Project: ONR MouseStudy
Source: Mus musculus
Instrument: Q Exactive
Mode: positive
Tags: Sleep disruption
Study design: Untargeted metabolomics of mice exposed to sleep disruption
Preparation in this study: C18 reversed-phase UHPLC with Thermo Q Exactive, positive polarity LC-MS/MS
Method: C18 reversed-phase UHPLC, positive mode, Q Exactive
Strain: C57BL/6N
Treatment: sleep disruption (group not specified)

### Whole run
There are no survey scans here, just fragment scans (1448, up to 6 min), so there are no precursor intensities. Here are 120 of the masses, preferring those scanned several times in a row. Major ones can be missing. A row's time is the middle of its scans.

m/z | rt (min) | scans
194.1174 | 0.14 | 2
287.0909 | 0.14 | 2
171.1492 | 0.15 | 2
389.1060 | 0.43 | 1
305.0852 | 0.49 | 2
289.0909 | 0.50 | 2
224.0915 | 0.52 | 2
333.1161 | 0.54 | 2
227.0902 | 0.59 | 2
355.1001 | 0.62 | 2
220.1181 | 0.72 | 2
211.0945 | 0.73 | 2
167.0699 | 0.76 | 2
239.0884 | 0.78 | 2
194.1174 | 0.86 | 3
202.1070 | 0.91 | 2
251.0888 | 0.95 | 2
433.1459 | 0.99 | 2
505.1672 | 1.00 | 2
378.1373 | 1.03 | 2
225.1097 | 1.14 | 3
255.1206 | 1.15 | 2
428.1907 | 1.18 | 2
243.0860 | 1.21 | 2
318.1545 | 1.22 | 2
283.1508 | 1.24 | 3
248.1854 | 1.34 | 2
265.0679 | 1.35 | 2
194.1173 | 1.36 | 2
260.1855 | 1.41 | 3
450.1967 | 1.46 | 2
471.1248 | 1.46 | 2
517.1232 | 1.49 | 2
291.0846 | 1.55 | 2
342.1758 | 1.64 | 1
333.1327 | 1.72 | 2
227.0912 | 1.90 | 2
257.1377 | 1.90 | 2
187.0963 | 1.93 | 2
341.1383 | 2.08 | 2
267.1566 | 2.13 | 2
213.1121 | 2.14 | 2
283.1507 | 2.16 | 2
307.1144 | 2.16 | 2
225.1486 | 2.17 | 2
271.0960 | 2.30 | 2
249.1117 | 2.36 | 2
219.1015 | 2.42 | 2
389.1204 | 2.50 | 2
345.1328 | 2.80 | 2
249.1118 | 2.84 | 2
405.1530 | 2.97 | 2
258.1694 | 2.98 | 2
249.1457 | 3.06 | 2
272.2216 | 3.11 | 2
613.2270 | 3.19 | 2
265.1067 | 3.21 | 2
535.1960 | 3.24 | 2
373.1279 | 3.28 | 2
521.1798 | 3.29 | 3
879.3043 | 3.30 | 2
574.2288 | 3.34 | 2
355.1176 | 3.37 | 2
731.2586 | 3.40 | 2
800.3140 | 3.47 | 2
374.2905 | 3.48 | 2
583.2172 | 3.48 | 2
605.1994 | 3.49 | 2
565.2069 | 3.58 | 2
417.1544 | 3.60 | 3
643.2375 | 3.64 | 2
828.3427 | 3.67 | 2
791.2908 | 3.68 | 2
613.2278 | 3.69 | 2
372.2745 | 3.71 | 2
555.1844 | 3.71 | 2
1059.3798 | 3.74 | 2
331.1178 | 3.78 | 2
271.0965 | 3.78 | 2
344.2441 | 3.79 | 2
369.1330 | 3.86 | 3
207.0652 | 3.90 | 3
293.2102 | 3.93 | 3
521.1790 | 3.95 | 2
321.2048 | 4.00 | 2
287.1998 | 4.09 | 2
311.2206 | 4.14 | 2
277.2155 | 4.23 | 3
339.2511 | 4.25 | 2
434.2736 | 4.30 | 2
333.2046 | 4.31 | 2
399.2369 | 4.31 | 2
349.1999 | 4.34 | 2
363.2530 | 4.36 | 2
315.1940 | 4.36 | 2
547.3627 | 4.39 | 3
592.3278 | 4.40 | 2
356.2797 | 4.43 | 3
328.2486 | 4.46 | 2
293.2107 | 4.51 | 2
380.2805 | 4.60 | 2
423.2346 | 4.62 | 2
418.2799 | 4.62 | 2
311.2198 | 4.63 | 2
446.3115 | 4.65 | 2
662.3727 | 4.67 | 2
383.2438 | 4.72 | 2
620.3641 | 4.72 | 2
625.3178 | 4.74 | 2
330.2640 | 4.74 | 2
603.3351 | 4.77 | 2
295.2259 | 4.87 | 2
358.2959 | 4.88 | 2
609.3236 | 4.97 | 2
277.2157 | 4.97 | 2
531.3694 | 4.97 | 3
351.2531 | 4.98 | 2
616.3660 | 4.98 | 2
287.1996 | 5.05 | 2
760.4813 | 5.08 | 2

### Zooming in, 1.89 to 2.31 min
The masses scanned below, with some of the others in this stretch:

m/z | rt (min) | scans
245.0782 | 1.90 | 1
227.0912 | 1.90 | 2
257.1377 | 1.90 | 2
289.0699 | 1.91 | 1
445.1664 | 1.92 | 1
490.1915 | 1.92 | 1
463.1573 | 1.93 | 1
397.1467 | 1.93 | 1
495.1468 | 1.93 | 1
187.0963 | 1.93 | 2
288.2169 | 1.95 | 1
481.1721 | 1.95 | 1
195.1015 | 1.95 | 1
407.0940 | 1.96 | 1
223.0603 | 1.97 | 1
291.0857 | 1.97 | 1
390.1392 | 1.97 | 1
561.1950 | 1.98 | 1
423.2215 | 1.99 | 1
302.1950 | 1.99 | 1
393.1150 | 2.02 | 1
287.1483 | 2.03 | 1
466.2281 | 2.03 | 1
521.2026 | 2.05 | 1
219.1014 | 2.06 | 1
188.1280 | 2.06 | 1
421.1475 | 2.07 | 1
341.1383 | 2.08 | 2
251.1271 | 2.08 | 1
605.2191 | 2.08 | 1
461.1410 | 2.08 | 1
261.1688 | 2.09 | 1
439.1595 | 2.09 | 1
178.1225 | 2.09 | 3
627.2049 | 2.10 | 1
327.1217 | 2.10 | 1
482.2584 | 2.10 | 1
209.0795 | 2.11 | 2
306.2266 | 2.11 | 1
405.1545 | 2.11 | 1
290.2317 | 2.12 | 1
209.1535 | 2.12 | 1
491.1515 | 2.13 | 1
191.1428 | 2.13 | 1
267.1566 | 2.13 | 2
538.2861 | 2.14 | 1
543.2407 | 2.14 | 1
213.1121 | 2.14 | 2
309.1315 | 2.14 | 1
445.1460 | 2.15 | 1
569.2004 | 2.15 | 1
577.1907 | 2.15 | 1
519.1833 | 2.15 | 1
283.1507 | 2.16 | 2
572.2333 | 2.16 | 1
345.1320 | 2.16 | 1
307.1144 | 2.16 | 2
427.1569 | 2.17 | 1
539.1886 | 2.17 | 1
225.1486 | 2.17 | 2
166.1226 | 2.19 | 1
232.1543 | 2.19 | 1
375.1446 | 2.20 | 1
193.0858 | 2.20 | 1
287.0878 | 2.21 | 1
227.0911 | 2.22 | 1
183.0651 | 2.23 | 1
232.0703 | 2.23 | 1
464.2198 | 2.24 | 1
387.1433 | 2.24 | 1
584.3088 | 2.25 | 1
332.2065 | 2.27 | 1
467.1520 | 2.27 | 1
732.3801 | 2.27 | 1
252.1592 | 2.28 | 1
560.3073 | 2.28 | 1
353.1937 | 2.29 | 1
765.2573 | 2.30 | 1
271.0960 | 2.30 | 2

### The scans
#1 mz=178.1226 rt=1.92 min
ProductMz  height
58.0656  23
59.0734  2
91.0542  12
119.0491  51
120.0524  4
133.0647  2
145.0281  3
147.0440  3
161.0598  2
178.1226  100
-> The ion is C11H16NO+. Confidence 1.00.
Ranked candidates for C11H16NO [M]+:
- (2-formylphenyl)methyl-trimethylazanium, C[N+](C)(C)Cc1ccccc1C=O: 16%
- trimethyl(phenacyl)azanium, C[N+](C)(C)CC(=O)c1ccccc1: 9%
- (3-formylphenyl)methyl-trimethylazanium, C[N+](C)(C)Cc1cccc(C=O)c1: 6%
- not listed: 69%
Peaks:
- 58.0656 C3H8N+
- 91.0542 C7H7+ loss of C4H9NO
- 119.0491 C8H7O+ loss of C3H9N
- 178.1226 C11H16NO+ (precursor)

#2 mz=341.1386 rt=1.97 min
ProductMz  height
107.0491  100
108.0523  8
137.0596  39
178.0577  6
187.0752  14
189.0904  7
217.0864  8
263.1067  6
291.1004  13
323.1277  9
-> The ion is C20H21O5+. Confidence 1.00.
Peaks:
- 107.0491 C7H7O+
- 187.0752 C12H11O2+
- 189.0904 C12H13O2+
- 217.0864 C13H13O3+
- 263.1067 C18H15O2+ loss of C2H6O3
- 291.1004 C19H15O3+
- 323.1277 C20H19O4+ loss of H2O

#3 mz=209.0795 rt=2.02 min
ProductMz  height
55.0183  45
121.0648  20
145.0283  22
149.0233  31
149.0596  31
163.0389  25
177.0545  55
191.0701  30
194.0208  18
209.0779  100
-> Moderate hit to Sinapaldehyde, COc1cc(C=CC=O)cc(OC)c1O; C11H12O4 as [M+H]+. The formula is firmer than the structure. Class: Benzenoids > Phenols.
Peaks:
- 55.0183 C3H3O+
- 121.0648 C8H9O+ loss of C3H4O3
- 145.0283 C9H5O2+
- 149.0596 C9H9O2+ loss of C2H4O2
- 177.0545 C10H9O3+ loss of CH4O
- 191.0701 C11H11O3+ loss of H2O

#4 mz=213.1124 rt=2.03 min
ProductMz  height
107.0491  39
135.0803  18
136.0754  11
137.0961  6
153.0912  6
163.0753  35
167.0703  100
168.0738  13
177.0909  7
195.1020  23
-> The ion is C11H17O4+. Confidence 1.00. Class: Phenols.
Peaks:
- 107.0491 C7H7O+
- 135.0803 C9H11O+ loss of C2H6O3
- 137.0961 C9H13O+ loss of C2H4O3
- 153.0912 C9H13O2+ loss of C2H4O2
- 163.0753 C10H11O2+
- 167.0703 C9H11O3+ loss of C2H6O
- 177.0909 C11H13O2+ loss of 2 H2O
- 195.1020 C11H15O3+ loss of H2O

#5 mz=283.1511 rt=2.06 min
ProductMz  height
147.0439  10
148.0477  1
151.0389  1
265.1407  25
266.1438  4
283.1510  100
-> Likely formula C13H24O5 ([M+Na]+, ion C13H24NaO5+). Confidence 0.74.
Peaks:
- 265.1407 C13H22NaO4+ loss of H2O
- 283.1510 C13H24NaO5+ (precursor)

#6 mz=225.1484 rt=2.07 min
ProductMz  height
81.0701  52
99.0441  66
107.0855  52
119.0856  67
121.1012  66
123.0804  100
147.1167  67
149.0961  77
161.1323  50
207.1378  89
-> The ion is C13H21O3+. Confidence 1.00.
Peaks:
- 81.0701 C6H9+
- 99.0441 C5H7O2+
- 107.0855 C8H11+
- 119.0856 C9H11+
- 121.1012 C9H13+
- 123.0804 C8H11O+
- 147.1167 C11H15+ loss of C2H6O3
- 149.0961 C10H13O+ loss of C3H8O2
- 161.1323 C12H17+ loss of CH2O2 + H2O
- 207.1378 C13H19O2+ loss of H2O

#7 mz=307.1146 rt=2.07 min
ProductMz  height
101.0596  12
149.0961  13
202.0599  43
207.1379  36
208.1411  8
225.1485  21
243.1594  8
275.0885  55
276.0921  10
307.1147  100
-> Best ion formula, uncertain: C14H20NaO6+. Confidence 0.86.
Peaks:
- 101.0596 C5H9O2+
- 149.0961 C10H13O+
- 202.0599 C10H11NaO3+•
- 275.0885 C13H16NaO5+ loss of CH4O
- 307.1147 C14H20NaO6+ (precursor)

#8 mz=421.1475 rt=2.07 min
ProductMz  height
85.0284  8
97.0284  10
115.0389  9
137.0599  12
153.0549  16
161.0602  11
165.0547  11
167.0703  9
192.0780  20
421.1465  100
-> The ion is C21H25O9+. Confidence 0.98.
Peaks:
- 85.0284 C4H5O2+
- 97.0284 C5H5O2+
- 115.0389 C5H7O3+
- 153.0549 C8H9O3+
- 161.0602 C10H9O2+
- 165.0547 C9H9O3+
- 167.0703 C9H11O3+
- 192.0780 C11H12O3+•
- 421.1465 C21H25O9+ (precursor)

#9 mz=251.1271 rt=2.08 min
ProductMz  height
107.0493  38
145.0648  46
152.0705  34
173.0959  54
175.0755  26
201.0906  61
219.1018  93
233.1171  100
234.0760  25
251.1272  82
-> Formula C14H18O4 ([M+H]+), rings plus double bonds: 6. No structure assigned.
Peaks:
- 107.0493 C7H7O+
- 145.0648 C10H9O+
- 173.0959 C12H13O+ loss of C2H6O3
- 175.0755 C11H11O2+ loss of C3H8O2
- 201.0906 C13H13O2+
- 219.1018 C13H15O3+ loss of CH4O
- 233.1171 C14H17O3+ loss of H2O
- 251.1272 C14H19O4+ (precursor)

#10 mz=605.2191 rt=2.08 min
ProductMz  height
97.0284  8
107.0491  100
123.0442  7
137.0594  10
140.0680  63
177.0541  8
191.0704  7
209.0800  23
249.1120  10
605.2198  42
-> Best ion formula, uncertain: C28H38NaO13+. A better scan would help confirm this. Confidence 0.72.
Ranked candidates for C28H38O13 [M+Na]+:
- 5,5'-Dimethoxylariciresinol 4-O-glucoside, COc1cc(CC2COC(c3cc(OC)c(OC4OC(CO)C(O)C(O)C4O)c(OC)c3)C2CO)cc(OC)c1O: 12%
- Tortoside B (Manglieside E), COc1cc(C2OCC(Cc3cc(OC)c(OC4OC(CO)C(O)C(O)C4O)c(OC)c3)C2CO)cc(OC)c1O: 11%
- COc1cc(C2CC(CO)C(Cc3cc(OC)c(OC4OC(CO)C(O)C(O)C4O)c(OC)c3)O2)cc(OC)c1O: 7%
- COc1cc(C2c3cc(OC)c(OC)c(O)c3CC(CO)C2CO)cc(OC)c1OC1OC(CO)C(O)C(O)C1O: 3%
- not listed: 67%
Peaks:
- 97.0284 C5H5O2+
- 107.0491 C7H7O+
- 123.0442 C7H7O2+
- 177.0541 C10H9O3+
- 191.0704 C11H11O3+
- 209.0800 C11H13O4+
- 249.1120 C14H17O4+
- 605.2198 C28H38NaO13+ (precursor)

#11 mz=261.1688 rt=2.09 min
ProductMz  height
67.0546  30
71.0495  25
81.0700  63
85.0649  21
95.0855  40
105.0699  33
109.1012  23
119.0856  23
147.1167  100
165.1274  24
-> Comes out with scan 5, and together they fit one molecule, C13H24O5, as [M+Na]+ there and [M+H]+ here. So this ion is probably C13H25O5+.
Peaks:
- 67.0546 C5H7+
- 71.0495 C4H7O+
- 81.0700 C6H9+
- 85.0649 C5H9O+
- 95.0855 C7H11+
- 105.0699 C8H9+
- 109.1012 C8H13+
- 119.0856 C9H11+
- 147.1167 C11H15+
- 165.1274 C11H17O+

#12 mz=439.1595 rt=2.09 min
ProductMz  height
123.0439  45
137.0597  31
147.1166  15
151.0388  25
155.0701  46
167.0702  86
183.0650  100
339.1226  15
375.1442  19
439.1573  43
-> Likely formula C21H26O10 ([M+H]+, ion C21H27O10+). Confidence 0.92.
Ranked candidates for C21H26O10 [M+H]+:
- COc1cc(C(O)C(CO)Oc2c(OC)cc(C(=O)CO)cc2OC)cc(OC)c1O (in silico): 19%
- not listed: 81%
Peaks:
- 123.0439 C7H7O2+
- 147.1166 C11H15+
- 151.0388 C8H7O3+
- 155.0701 C8H11O3+
- 167.0702 C9H11O3+
- 183.0650 C9H11O4+
- 339.1226 C20H19O5+
- 375.1442 C20H23O7+ loss of CH2O2 + H2O
- 439.1573 C21H27O10+ (precursor)

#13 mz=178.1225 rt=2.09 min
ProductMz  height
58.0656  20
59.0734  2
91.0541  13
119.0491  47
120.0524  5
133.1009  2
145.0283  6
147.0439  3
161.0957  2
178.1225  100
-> The ion is C11H16NO+. Confidence 1.00.
Ranked candidates for C11H16NO [M]+:
- (2-formylphenyl)methyl-trimethylazanium, C[N+](C)(C)Cc1ccccc1C=O: 16%
- trimethyl(phenacyl)azanium, C[N+](C)(C)CC(=O)c1ccccc1: 9%
- (3-formylphenyl)methyl-trimethylazanium, C[N+](C)(C)Cc1cccc(C=O)c1: 6%
- not listed: 69%
Peaks:
- 58.0656 C3H8N+
- 91.0541 C7H7+ loss of C4H9NO
- 119.0491 C8H7O+ loss of C3H9N
- 133.1009 C10H13+ loss of CH3NO
- 178.1225 C11H16NO+ (precursor)

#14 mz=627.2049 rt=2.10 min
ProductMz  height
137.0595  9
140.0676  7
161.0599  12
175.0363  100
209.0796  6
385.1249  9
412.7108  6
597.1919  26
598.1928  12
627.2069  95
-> Best ion formula, uncertain: C30H36NaO13+. Confidence 0.51.
Peaks:
- 161.0599 C10H9O2+
- 175.0363 C8H8NaO3+
- 385.1249 C19H22NaO7+
- 597.1919 C29H34NaO12+ loss of CH2O
- 627.2069 C30H36NaO13+ (precursor)

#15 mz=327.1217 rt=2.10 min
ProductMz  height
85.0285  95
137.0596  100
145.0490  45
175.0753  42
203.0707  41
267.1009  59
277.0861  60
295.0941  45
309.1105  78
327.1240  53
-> The ion is C19H19O5+. Confidence 1.00.
Ranked candidates for C19H18O5 [M+H]+:
- COc1cc(C2Cc3cc(C=CC=O)cc(OC)c3O2)ccc1O: 23%
- COc1cc(C=Cc2cc(O)c(OC)cc2C=CC=O)ccc1O (in silico): 4%
- COc1cc(-c2cc(C)c(-c3ccc(O)c(OC)c3)o2)ccc1O: 3%
- not listed: 70%
Peaks:
- 85.0285 C4H5O2+
- 145.0490 C6H9O4+
- 175.0753 C11H11O2+
- 203.0707 C12H11O3+
- 267.1009 C17H15O3+ loss of C2H4O2
- 277.0861 C18H13O3+
- 309.1105 C19H17O4+ loss of H2O
- 327.1240 C19H19O5+ (precursor)

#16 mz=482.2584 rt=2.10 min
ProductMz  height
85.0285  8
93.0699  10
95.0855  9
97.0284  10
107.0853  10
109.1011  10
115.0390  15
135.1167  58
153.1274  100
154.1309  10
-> Likely formula C21H36O11 ([M+NH4]+, ion C21H40NO11+). Confidence 0.96.
Ranked candidates for C21H36O11 [M+NH4]+:
- C=CC1(C)CCC(C(C)(C)OC2OC(COC3OCC(O)(CO)C3O)C(O)C(O)C2O)O1: 13%
- CC1(C)C2CCC(O)(COC3OC(COC4OCC(O)(CO)C4O)C(O)C(O)C3O)C1C2: 4%
- CC1(C)OC2(C)CCC1CC2OC1OC(COC2OCC(O)(CO)C2O)C(O)C(O)C1O: 4%
- Linalool oxide D 3-[apiosyl-(1->6)-glucoside], C=CC1(C)CCC(OC2OC(COC3OCC(O)(CO)C3O)C(O)C(O)C2O)C(C)(C)O1: 4%
- not listed: 75%
Peaks:
- 85.0285 C4H5O2+
- 93.0699 C7H9+
- 95.0855 C7H11+
- 97.0284 C5H5O2+
- 107.0853 C8H11+
- 109.1011 C8H13+
- 115.0390 C5H7O3+
- 135.1167 C10H15+
- 153.1274 C10H17O+

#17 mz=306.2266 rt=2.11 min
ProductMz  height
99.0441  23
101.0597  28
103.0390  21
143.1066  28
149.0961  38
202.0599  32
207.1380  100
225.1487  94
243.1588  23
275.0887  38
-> Best ion formula, uncertain: C15H32NO5+. Another ion of the same compound would help confirm this. Confidence 0.69.
Peaks:
- 99.0441 C5H7O2+
- 101.0597 C5H9O2+
- 103.0390 C4H7O3+
- 143.1066 C8H15O2+
- 149.0961 C10H13O+
- 207.1380 C13H19O2+
- 225.1487 C13H21O3+
- 243.1588 C13H23O4+

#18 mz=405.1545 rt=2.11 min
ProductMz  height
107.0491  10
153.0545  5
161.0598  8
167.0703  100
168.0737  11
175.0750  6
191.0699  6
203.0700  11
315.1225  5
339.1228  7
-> The ion is C21H25O8+. Confidence 1.00.
Peaks:
- 107.0491 C7H7O+
- 153.0545 C8H9O3+
- 161.0598 C10H9O2+
- 167.0703 C9H11O3+
- 175.0750 C11H11O2+
- 191.0699 C11H11O3+
- 203.0700 C12H11O3+
- 315.1225 C18H19O5+ loss of C3H6O3
- 339.1228 C20H19O5+

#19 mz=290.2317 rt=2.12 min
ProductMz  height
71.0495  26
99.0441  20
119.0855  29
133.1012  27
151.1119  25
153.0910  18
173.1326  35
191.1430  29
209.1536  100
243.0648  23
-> Low-mass fragments fit 71.0495 C4H7O+. Tentative formulas, best first: C15H32NO4+, score 0.48.

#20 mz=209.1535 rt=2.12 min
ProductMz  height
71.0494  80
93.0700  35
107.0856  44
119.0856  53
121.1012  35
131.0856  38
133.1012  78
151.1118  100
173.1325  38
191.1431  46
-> The ion is C13H21O2+. Confidence 1.00.
Peaks:
- 71.0494 C4H7O+
- 93.0700 C7H9+
- 107.0856 C8H11+
- 119.0856 C9H11+ loss of C4H10O2
- 121.1012 C9H13+ loss of C4H8O2
- 131.0856 C10H11+
- 133.1012 C10H13+ loss of C3H8O2
- 151.1118 C10H15O+ loss of C3H6O
- 173.1325 C13H17+ loss of 2 H2O
- 191.1431 C13H19O+ loss of H2O

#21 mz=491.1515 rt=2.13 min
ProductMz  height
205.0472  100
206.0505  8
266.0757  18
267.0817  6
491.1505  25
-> Likely formula C22H28O11 ([M+Na]+, ion C22H28NaO11+). Confidence 0.97.
Ranked candidates for C22H28O11 [M+Na]+:
- COc1cc(C(=O)C(CO)Oc2c(OC)cc(C(O)C(O)CO)cc2OC)cc(OC)c1O (in silico): 19%
- not listed: 81%
Peaks:
- 205.0472 C9H10NaO4+
- 266.0757 C11H15NaO6+•
- 491.1505 C22H28NaO11+ (precursor)

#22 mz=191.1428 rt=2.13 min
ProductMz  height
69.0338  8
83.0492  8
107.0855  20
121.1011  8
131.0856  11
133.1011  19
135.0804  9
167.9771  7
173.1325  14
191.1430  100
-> The ion is C13H19O+. Confidence 1.00. Class: Organooxygen compounds.
Peaks:
- 69.0338 C4H5O+
- 83.0492 C5H7O+
- 107.0855 C8H11+ loss of C5H8O
- 121.1011 C9H13+ loss of C4H6O
- 131.0856 C10H11+ loss of C3H8O
- 133.1011 C10H13+ loss of C3H6O
- 135.0804 C9H11O+ loss of C4H8
- 173.1325 C13H17+ loss of H2O
- 191.1430 C13H19O+ (precursor)

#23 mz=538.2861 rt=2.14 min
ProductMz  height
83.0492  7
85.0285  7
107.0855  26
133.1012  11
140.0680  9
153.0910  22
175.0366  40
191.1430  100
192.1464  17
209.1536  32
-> Tentatively CC(C=CC1(O)C(C)CC(=O)CC1(C)C)OC1OC(COC2OCC(O)C(O)C2O)C(O)C(O)C1O or a related isomer (C24H40O12, [M+NH4]+). Confidence 0.60. Class: Fatty Acyls.
Ranked candidates for C24H40O12 [M+NH4]+:
- CC(C=CC1(O)C(C)CC(=O)CC1(C)C)OC1OC(COC2OCC(O)C(O)C2O)C(O)C(O)C1O: 42%
- CC(C=CC1(O)C(C)CC(=O)CC1(C)C)OC1OC(CO)C(O)C(O)C1OC1OCC(O)(CO)C1O: 7%
- not listed: 51%
Peaks:
- 83.0492 C5H7O+
- 85.0285 C4H5O2+
- 107.0855 C8H11+
- 133.1012 C10H13+
- 153.0910 C9H13O2+
- 191.1430 C13H19O+
- 209.1536 C13H21O2+

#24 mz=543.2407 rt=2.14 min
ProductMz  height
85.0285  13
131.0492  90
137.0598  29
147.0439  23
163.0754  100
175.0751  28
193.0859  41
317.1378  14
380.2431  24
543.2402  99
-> Comes out with scan 23, and the two masses fit one molecule, C24H40O12, as [M+NH4]+ there and [M+Na]+ here. Tentatively CC(C=CC1(O)C(C)CC(=O)CC1(C)C)OC1OC(COC2OCC(O)C(O)C2O)C(O)C(O)C1O or a related isomer (C24H40O12, [M+Na]+). Confidence 0.58. Class: Fatty Acyls. Another ion of the same compound would help confirm this.
Peaks:
- 85.0285 C4H5O2+
- 131.0492 C9H7O+
- 147.0439 C9H7O2+
- 163.0754 C10H11O2+
- 175.0751 C11H11O2+
- 193.0859 C11H13O3+
- 317.1378 C16H22NaO5+
- 543.2402 C24H40NaO12+ (precursor)

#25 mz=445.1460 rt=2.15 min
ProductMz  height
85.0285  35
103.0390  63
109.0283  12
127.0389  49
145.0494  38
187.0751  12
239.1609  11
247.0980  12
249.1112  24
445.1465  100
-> Low-mass fragments fit 103.0390 C4H7O3+, 85.0285 C4H5O2+. Tentative formulas, best first: C18H25N2O11+, score 0.31.

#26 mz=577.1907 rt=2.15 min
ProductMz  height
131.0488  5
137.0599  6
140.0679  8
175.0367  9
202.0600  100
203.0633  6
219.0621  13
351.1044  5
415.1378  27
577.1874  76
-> Likely formula C26H34O13 ([M+Na]+, ion C26H34NaO13+). Another ion of the same compound would help confirm this. Confidence 0.88.
Peaks:
- 131.0488 C9H7O+
- 175.0367 C8H8NaO3+
- 202.0600 C10H11NaO3+•
- 219.0621 C10H12NaO4+
- 351.1044 C15H20NaO8+
- 577.1874 C26H34NaO13+ (precursor)

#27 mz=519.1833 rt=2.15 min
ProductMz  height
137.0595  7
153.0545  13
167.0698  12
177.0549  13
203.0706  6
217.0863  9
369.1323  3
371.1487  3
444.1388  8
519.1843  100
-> Best ion formula, uncertain: C26H31O11+. A better scan would help confirm this. Confidence 0.81.
Peaks:
- 153.0545 C8H9O3+
- 167.0698 C9H11O3+
- 177.0549 C10H9O3+
- 203.0706 C12H11O3+
- 217.0863 C13H13O3+
- 369.1323 C21H21O6+
- 371.1487 C21H23O6+
- 444.1388 C23H24O9+•
- 519.1843 C26H31O11+ (precursor)

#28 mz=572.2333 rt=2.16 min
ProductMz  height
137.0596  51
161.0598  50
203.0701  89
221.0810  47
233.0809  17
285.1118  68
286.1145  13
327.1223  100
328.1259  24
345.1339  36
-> Comes out with scan 26, and together they fit one molecule, C26H34O13, as [M+Na]+ there and [M+NH4]+ here. The ion is then C26H38NO13+.
Peaks:
- 161.0598 C10H9O2+
- 203.0701 C12H11O3+
- 221.0810 C12H13O4+
- 233.0809 C13H13O4+
- 285.1118 C17H17O4+
- 345.1339 C19H21O6+

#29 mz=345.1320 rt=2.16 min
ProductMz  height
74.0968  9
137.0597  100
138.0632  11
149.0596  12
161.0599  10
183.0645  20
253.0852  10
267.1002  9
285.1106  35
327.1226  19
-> Likely formula C19H20O6 ([M+H]+, ion C19H21O6+). Confidence 0.79.
Ranked candidates for C19H20O6 [M+H]+:
- COc1cc(CC2COc3c(ccc(OC)c3OC)C2=O)ccc1O: 6%
- COc1cc(C2Oc3c(OC)cc(C(C)=O)cc3C2CO)ccc1O: 5%
- not listed: 89%
Peaks:
- 149.0596 C9H9O2+
- 161.0599 C10H9O2+
- 183.0645 C9H11O4+
- 253.0852 C16H13O3+ loss of C3H8O3
- 267.1002 C17H15O3+ loss of C2H6O3
- 285.1106 C17H17O4+ loss of C2H4O2
- 327.1226 C19H19O5+ loss of H2O

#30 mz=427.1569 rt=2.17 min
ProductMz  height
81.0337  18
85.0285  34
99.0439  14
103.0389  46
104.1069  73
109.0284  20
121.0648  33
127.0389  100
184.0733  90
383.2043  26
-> Low-mass fragments fit 104.1069 C5H14NO+, 103.0389 C4H7O3+, 85.0285 C4H5O2+, 81.0337 C5H5O+. Possible markers: 104.1069 (choline).

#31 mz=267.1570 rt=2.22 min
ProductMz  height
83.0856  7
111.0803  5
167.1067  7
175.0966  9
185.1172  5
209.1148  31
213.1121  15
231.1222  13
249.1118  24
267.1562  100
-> Best ion formula, uncertain: C13H24NaO4+. Confidence 0.52.
Peaks:
- 83.0856 C6H11+
- 111.0803 C7H11O+
- 167.1067 C10H15O2+
- 175.0966 C8H15O4+ loss of C5H9Na
- 185.1172 C10H17O3+ loss of C3H7NaO
- 209.1148 C10H18NaO3+ loss of C3H6O
- 267.1562 C13H24NaO4+ (precursor)

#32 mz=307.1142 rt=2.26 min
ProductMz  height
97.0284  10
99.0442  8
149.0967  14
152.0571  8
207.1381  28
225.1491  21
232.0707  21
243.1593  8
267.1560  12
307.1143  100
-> Best ion formula, uncertain: C14H20NaO6+. A better scan would help confirm this. Confidence 0.69.
Peaks:
- 97.0284 C5H5O2+
- 99.0442 C5H7O2+
- 149.0967 C10H13O+
- 232.0707 C11H13NaO4+•
- 307.1143 C14H20NaO6+ (precursor)

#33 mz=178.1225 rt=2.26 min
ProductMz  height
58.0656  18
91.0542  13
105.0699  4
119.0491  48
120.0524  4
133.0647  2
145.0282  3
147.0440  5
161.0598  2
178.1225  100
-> The ion is C11H16NO+. Confidence 1.00.
Ranked candidates for C11H16NO [M]+:
- (2-formylphenyl)methyl-trimethylazanium, C[N+](C)(C)Cc1ccccc1C=O: 16%
- trimethyl(phenacyl)azanium, C[N+](C)(C)CC(=O)c1ccccc1: 9%
- (3-formylphenyl)methyl-trimethylazanium, C[N+](C)(C)Cc1cccc(C=O)c1: 6%
- not listed: 69%
Peaks:
- 58.0656 C3H8N+
- 91.0542 C7H7+ loss of C4H9NO
- 105.0699 C8H9+ loss of C3H7NO
- 119.0491 C8H7O+ loss of C3H9N
- 133.0647 C9H9O+ loss of C2H7N
- 178.1225 C11H16NO+ (precursor)

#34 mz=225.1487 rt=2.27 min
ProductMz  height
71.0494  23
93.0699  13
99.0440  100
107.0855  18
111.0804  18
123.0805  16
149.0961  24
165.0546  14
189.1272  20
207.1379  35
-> The ion is C13H21O3+. Confidence 1.00.
Peaks:
- 71.0494 C4H7O+
- 93.0699 C7H9+
- 99.0440 C5H7O2+
- 107.0855 C8H11+
- 111.0804 C7H11O+
- 123.0805 C8H11O+
- 149.0961 C10H13O+ loss of C3H8O2
- 189.1272 C13H17O+ loss of 2 H2O
- 207.1379 C13H19O2+ loss of H2O

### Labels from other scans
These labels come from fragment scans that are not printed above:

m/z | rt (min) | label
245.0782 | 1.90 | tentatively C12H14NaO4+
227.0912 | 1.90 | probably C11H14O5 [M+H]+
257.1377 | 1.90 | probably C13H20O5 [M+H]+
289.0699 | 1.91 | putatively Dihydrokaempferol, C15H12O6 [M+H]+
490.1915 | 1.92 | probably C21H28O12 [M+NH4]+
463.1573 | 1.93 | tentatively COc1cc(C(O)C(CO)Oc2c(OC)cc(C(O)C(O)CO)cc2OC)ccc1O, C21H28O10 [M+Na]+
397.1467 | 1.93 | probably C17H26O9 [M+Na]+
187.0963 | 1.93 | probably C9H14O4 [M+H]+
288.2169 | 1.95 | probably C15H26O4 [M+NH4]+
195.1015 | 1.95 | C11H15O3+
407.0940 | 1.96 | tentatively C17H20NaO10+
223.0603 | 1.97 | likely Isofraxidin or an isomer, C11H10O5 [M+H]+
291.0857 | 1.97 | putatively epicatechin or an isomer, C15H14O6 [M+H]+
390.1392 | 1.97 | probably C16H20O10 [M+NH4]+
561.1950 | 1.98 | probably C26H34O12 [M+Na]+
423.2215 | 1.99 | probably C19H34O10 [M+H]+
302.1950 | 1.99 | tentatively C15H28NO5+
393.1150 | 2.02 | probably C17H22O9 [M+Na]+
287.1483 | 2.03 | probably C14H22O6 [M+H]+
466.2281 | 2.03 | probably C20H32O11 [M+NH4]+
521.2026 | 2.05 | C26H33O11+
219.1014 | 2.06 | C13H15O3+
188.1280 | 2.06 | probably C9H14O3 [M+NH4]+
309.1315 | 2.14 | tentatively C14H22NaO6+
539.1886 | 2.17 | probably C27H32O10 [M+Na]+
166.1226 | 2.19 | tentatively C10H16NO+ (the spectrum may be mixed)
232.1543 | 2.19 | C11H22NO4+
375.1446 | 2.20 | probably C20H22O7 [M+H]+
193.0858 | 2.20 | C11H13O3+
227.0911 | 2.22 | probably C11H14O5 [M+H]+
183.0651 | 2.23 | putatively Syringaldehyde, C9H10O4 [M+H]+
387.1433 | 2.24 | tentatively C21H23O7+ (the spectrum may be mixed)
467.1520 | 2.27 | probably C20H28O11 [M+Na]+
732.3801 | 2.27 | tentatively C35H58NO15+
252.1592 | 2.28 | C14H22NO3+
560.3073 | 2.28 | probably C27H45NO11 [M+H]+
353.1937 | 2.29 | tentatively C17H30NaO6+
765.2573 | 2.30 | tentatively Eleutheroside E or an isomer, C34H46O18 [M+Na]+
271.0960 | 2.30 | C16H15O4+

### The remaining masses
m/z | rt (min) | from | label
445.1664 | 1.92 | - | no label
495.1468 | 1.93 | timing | probably [M+Na]+ of the molecule that gives 490.1915 (C21H28O12)
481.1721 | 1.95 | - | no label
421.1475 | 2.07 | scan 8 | C21H25O9+
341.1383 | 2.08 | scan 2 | C20H21O5+
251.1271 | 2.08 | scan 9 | probably C14H18O4 [M+H]+
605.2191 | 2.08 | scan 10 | tentatively C28H38NaO13+
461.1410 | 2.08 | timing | probably [M+Na]+ of the molecule that gives 439.1595 (C21H26O10)
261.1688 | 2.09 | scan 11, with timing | probably [M+H]+ of the molecule that gives 283.1507 (C13H24O5)
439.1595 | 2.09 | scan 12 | probably C21H26O10 [M+H]+
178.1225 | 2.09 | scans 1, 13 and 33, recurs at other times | C11H16NO+ (perhaps background, or a peak's tail)
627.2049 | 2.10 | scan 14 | tentatively C30H36NaO13+
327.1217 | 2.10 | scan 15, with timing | probably [M+H-H2O]+ of the molecule that gives 345.1320 (C19H20O6)
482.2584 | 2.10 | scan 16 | probably C21H36O11 [M+NH4]+
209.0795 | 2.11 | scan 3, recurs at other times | tentatively Sinapaldehyde or an isomer, C11H12O4 [M+H]+ (perhaps background, or a peak's tail)
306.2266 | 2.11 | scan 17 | tentatively C15H32NO5+
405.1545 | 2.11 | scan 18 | C21H25O8+
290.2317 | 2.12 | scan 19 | no label
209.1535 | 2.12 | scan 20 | C13H21O2+
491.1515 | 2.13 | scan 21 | probably C22H28O11 [M+Na]+
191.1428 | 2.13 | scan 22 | C13H19O+
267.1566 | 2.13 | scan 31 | tentatively C13H24NaO4+
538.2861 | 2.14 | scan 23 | tentatively CC(C=CC1(O)C(C)CC(=O)CC1(C)C)OC1OC(COC2OCC(O)C(O)C2O)C(O)C(O)C1O or an isomer, C24H40O12 [M+NH4]+
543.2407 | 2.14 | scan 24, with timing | probably [M+Na]+ of the molecule that gives 538.2861 (C24H40O12)
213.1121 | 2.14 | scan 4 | C11H17O4+
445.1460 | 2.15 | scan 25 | no label
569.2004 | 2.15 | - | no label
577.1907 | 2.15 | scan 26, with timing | probably [M+Na]+ of the molecule that gives 572.2333 (C26H34O13)
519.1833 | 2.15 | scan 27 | tentatively C26H31O11+
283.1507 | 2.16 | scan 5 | probably C13H24O5 [M+Na]+
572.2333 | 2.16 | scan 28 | probably C26H34O13 [M+NH4]+
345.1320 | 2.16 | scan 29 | probably C19H20O6 [M+H]+
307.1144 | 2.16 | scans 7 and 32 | tentatively C14H20NaO6+
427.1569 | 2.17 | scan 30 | no label
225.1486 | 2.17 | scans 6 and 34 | C13H21O3+
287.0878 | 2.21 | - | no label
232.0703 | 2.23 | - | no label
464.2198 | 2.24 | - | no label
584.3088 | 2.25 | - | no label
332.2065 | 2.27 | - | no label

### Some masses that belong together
- At 1.92 min, 2 masses probably come from one molecule, C21H28O12: 490.1915 [M+NH4]+ and 495.1468 [M+Na]+.
- At 2.09 min, 2 masses probably come from one molecule, C21H26O10: 439.1595 [M+H]+ and 461.1410 [M+Na]+.
- At 2.14 min, 2 masses probably come from one molecule, tentatively CC(C=CC1(O)C(C)CC(=O)CC1(C)C)OC1OC(COC2OCC(O)C(O)C2O)C(O)C(O)C1O or an isomer (C24H40O12): 538.2861 [M+NH4]+ and 543.2407 [M+Na]+.
- At 2.16 min, 2 masses probably come from one molecule, C13H24O5: 283.1507 [M+Na]+ and 261.1688 [M+H]+.
- At 2.16 min, 2 masses probably come from one molecule, C26H34O13: 572.2333 [M+NH4]+ and 577.1907 [M+Na]+.
- At 2.16 min, 2 masses probably come from one molecule, C19H20O6: 345.1320 [M+H]+ and 327.1217 [M+H-H2O]+.